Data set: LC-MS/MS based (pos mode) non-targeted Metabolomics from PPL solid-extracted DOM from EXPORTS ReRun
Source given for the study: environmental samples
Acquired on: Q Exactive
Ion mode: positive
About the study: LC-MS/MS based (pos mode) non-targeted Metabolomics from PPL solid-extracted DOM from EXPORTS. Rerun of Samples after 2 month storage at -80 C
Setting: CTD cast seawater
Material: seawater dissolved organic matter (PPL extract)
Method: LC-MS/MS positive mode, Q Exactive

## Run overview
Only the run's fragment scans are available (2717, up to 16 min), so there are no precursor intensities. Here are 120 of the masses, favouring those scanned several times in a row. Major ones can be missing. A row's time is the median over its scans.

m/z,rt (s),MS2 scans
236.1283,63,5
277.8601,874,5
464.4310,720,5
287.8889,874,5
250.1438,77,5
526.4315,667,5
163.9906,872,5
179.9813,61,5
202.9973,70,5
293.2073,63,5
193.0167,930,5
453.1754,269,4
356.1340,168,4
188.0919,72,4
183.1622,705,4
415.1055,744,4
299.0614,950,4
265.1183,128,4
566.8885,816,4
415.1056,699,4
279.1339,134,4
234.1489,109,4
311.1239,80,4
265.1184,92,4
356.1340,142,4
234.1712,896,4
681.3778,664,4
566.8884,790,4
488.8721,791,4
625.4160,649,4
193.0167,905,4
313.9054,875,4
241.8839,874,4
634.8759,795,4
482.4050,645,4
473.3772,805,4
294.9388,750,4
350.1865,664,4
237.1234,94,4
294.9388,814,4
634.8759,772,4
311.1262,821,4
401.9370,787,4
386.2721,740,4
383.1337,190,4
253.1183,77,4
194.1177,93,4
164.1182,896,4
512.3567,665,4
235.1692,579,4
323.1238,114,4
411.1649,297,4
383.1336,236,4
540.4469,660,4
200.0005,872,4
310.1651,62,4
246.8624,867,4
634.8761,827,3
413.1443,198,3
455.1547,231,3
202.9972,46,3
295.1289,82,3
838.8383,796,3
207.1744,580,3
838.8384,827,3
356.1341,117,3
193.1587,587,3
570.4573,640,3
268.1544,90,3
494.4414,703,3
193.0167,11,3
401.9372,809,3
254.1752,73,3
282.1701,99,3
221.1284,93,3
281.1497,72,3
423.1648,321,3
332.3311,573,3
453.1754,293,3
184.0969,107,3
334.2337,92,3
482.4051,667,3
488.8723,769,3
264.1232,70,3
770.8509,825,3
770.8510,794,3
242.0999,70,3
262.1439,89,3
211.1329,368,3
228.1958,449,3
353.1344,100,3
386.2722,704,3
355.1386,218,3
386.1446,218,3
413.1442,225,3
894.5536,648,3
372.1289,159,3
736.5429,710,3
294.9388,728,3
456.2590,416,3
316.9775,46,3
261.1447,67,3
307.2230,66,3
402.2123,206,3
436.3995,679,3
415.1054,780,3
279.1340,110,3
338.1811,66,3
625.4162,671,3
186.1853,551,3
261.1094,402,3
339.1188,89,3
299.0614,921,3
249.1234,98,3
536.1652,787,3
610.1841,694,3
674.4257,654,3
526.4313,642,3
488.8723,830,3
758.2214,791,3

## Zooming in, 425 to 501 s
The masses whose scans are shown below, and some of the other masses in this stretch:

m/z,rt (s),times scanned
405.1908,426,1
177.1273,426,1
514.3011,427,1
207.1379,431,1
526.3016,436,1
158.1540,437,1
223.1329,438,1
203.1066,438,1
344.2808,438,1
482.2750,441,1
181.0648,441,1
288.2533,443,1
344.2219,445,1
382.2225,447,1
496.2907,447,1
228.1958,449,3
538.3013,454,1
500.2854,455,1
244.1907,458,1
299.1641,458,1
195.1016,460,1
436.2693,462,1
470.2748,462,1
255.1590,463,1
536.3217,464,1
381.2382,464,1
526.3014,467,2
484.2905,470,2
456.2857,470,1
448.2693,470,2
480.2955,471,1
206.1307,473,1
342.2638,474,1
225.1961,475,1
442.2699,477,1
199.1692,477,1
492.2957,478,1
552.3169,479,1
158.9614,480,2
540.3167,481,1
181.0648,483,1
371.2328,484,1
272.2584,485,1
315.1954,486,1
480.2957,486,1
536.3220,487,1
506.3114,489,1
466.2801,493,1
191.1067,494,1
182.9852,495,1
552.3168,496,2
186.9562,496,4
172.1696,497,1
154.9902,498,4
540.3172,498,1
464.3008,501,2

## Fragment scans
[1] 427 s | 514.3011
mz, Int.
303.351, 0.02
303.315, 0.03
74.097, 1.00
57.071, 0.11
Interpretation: Low-mass fragments fit 74.097 C4H12N+. Candidate ion formulas, none certain: C26H44NO9+ 0.41. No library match.

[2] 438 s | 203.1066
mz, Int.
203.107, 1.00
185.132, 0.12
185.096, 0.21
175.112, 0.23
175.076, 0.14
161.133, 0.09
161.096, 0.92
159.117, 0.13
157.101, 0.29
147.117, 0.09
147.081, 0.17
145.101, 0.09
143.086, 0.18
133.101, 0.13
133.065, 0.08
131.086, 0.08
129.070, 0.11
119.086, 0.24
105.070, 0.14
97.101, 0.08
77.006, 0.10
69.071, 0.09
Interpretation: Assigned product ions: 161.096 C11H13O+, 157.101 C12H13+, 119.086 C9H11+. Composition C13H15O2+; not identified further. (p = 1.00)

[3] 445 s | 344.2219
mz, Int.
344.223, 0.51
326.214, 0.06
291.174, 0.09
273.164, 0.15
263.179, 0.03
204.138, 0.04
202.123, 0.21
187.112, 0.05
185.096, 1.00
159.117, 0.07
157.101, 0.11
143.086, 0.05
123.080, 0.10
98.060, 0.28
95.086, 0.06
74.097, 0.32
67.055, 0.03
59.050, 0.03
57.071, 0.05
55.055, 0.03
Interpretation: Assigned product ions: 273.164 C21H21+, 202.123 C13H16NO+, 185.096 C13H13O+, 157.101 C12H13+, 98.060 C5H8NO+, 74.097 C4H12N+. Ion formula probably C21H30NO3+. (p = 0.85)

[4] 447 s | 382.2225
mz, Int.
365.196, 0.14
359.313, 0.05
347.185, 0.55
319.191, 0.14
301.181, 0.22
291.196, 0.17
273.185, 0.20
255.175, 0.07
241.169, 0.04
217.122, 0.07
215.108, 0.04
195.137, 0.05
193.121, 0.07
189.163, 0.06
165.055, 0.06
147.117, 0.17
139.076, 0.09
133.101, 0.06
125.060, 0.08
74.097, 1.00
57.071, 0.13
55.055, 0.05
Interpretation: Assigned ions: 347.185 C20H27O5+, 301.181 C19H25O3+, 291.196 C18H27O3+, 273.185 C18H25O2+. Composition C20H32NO6+; not identified further. (p = 1.00)

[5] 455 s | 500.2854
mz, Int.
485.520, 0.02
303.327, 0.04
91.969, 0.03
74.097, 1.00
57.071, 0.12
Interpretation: Low-mass fragments fit 74.097 C4H12N+. Candidate ion formulas, none certain: C25H42NO9+ 0.34. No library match.

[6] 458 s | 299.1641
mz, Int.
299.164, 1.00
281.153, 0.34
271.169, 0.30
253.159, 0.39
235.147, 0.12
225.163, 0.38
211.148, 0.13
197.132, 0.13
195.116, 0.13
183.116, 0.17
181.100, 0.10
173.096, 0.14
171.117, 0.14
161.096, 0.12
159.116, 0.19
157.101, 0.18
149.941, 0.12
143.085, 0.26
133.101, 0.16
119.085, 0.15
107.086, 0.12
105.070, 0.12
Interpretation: Fragments: 281.153 C19H21O2+, 271.169 C18H23O2+, 253.159 C18H21O+. Composition C19H23O3+; not identified further. (p = 1.00)

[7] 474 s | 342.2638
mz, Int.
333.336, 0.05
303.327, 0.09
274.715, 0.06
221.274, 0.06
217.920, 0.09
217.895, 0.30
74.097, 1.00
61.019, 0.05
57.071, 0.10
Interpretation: Low-mass fragments fit 74.097 C4H12N+. Candidate ion formulas, none certain: C19H36NO4+ 0.25. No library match.

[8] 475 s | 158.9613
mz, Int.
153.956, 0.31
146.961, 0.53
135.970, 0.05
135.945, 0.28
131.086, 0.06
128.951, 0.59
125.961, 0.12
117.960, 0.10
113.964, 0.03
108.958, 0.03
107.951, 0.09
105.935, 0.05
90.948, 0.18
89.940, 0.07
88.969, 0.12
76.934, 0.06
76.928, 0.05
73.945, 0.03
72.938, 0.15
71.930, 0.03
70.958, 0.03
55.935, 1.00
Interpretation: Reads as salt cluster ion. (p = 0.80)

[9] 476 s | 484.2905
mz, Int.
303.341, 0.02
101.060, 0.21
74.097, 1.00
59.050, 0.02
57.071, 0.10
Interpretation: Ion formula probably C25H42NO8+. This scan alone may not settle the call. (p = 0.71)

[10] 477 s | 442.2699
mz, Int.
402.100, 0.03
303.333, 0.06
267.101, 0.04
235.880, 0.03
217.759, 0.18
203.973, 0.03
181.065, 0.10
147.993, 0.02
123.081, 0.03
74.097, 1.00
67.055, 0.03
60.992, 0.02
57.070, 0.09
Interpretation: Candidate ion formulas, none certain: C25H36N3O4+ 0.56. The first would be C25H35N3O4 as [M+H]+. Under C25H36N3O4+: assigned product ions: 181.065 C13H9O+, 74.097 C4H12N+, 57.070 C4H9+. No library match.

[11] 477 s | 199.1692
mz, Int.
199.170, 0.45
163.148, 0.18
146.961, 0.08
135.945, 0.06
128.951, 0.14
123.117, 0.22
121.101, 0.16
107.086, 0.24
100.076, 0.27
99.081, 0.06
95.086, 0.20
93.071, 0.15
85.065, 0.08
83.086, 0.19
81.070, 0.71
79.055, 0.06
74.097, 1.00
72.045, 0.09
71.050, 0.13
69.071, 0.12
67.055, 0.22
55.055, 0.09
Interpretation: Mass differences fit 2 H2O to 163.148. Assigned ions: 123.117 C9H15+, 107.086 C8H11+, 95.086 C7H11+, 83.086 C6H11+, 81.070 C6H9+, 67.055 C5H7+. Composition C12H23O2+; not identified further. (p = 1.00)

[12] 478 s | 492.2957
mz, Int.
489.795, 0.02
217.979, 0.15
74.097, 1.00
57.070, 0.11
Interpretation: Low-mass fragments fit 74.097 C4H12N+, 57.070 C4H9+. Candidate ion formulas, none certain: C27H42NO7+ 0.44. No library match.

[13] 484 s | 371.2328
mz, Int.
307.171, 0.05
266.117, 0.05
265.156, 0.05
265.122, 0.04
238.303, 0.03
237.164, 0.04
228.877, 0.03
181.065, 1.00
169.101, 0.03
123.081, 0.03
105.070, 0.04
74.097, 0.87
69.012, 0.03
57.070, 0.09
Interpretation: Peaks explained: 307.171 C21H23O2+, 265.156 C14H21N2O3+, 181.065 C13H9O+, 105.070 C8H9+, 74.097 C4H12N+, 57.070 C4H9+. Ion formula probably C22H31N2O3+. (p = 0.76)

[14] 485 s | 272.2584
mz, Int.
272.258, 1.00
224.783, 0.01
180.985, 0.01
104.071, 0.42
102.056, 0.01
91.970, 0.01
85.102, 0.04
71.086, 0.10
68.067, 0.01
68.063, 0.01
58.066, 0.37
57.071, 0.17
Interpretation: Likely 2-(Dodecyldimethylammonio)acetate, CCCCCCCCCCCC[N+](C)(C)CC(=O)[O-] or a close isomer (C16H33NO2, [M+H]+). (p = 0.82)

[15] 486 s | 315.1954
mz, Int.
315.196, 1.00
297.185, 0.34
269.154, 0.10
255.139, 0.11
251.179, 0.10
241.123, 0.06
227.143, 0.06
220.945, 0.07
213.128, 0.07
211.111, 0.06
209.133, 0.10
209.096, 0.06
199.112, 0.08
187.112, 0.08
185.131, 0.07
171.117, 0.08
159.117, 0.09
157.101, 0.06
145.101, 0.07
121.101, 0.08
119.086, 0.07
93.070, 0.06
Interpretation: Mass differences fit C2H6O to 269.154, CH2O2 + H2O to 251.179. Composition C20H27O3+; not identified further. (p = 1.00)

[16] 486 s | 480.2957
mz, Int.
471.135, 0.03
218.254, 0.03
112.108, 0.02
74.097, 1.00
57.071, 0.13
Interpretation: Ion formula probably C26H42NO7+. Another ion of the same compound would help confirm this. (p = 0.72)

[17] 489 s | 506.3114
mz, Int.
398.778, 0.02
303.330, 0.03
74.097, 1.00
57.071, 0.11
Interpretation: Low-mass fragments fit 74.097 C4H12N+. Candidate ion formulas, none certain: C28H44NO7+ 0.39. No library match.

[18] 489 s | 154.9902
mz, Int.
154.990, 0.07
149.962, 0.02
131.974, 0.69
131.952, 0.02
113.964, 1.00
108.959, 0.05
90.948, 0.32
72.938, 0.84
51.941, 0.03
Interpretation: Reads as inorganic or metal-containing ion. (p = 0.80)

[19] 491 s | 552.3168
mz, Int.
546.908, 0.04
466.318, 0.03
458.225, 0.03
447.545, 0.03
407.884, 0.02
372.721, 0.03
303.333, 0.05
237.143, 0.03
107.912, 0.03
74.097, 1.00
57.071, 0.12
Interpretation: Low-mass fragments fit 74.097 C4H12N+. Candidate ion formulas, none certain: C29H46NO9+ 0.24. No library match.

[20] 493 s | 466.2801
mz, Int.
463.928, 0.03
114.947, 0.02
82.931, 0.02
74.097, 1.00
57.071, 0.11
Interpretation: Candidate ion formulas, none certain: C25H40NO7+ 0.67. Under C25H40NO7+: assigned ions: 74.097 C4H12N+, 57.071 C4H9+. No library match.

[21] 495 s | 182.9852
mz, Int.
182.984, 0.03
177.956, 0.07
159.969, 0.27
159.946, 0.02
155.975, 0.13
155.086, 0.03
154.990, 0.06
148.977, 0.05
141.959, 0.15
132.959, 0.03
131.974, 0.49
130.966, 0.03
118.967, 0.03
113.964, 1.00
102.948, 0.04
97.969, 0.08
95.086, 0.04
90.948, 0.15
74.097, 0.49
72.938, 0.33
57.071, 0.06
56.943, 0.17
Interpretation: Reads as inorganic or metal-containing ion. (p = 0.80)

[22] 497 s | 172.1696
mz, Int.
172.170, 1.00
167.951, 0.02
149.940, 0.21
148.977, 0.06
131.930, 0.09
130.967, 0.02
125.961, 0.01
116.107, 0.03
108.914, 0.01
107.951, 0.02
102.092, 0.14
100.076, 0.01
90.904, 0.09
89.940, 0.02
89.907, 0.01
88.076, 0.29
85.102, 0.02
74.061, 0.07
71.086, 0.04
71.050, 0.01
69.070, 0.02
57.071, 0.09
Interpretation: Assigned ions: 102.092 C5H12NO+, 88.076 C4H10NO+, 57.071 C4H9+. Likely formula C10H21NO ([M+H]+, ion C10H22NO+). (p = 0.99).
Chance of each structure for C10H21NO [M+H]+: Decanamide, CCCCCCCCCC(N)=O 49%; none of these 51%

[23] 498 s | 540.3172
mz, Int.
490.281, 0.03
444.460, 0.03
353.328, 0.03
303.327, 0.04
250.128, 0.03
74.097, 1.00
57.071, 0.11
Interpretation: Ion formula probably C28H46NO9+. Another ion of the same compound would help confirm this. (p = 0.80)

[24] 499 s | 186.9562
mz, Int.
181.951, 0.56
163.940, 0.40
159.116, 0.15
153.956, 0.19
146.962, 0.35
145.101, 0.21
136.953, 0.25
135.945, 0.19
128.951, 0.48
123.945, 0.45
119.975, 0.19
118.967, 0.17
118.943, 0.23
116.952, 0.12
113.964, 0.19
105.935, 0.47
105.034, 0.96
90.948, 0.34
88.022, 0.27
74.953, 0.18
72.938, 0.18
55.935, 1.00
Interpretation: Reads as inorganic or metal-containing ion. (p = 0.80)

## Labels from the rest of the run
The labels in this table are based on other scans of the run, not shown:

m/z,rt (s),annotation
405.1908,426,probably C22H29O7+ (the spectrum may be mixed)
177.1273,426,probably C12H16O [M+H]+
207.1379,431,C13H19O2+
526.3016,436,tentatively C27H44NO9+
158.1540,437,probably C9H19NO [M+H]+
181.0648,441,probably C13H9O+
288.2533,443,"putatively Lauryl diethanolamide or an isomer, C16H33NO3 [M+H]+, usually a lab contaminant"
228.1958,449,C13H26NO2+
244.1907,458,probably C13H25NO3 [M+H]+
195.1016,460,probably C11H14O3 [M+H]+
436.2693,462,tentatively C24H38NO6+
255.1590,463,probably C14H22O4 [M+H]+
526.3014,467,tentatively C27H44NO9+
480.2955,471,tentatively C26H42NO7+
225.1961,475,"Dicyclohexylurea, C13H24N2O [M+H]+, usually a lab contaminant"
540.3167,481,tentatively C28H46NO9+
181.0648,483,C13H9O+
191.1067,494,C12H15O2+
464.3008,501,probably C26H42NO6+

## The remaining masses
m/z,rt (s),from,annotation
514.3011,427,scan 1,not assigned
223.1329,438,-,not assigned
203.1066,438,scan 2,C13H15O2+
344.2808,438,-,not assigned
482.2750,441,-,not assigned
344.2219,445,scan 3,tentatively C21H30NO3+
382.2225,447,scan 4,C20H32NO6+
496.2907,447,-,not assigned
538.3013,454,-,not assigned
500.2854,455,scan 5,not assigned
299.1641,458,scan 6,C19H23O3+
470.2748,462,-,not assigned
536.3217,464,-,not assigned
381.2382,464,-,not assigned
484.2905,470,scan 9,tentatively C25H42NO8+
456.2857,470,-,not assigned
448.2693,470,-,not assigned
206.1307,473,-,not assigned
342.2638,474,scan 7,not assigned
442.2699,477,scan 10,not assigned
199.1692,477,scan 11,C12H23O2+
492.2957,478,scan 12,not assigned
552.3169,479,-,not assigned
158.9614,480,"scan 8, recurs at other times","probably a salt cluster ion (perhaps background, or a peak's tail)"
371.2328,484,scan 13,tentatively C22H31N2O3+
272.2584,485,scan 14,"likely 2-(Dodecyldimethylammonio)acetate or an isomer, C16H33NO2 [M+H]+, usually a lab contaminant"
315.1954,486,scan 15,C20H27O3+
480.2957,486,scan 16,tentatively C26H42NO7+
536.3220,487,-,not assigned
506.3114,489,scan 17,not assigned
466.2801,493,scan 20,not assigned
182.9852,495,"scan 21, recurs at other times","probably an inorganic or metal-containing ion (perhaps background, or a peak's tail)"
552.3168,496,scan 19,not assigned
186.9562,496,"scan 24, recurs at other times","probably an inorganic or metal-containing ion (perhaps background, or a peak's tail)"
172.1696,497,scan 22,probably C10H21NO [M+H]+
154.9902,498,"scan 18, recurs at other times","probably an inorganic or metal-containing ion (perhaps background, or a peak's tail)"
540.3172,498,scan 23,tentatively C28H46NO9+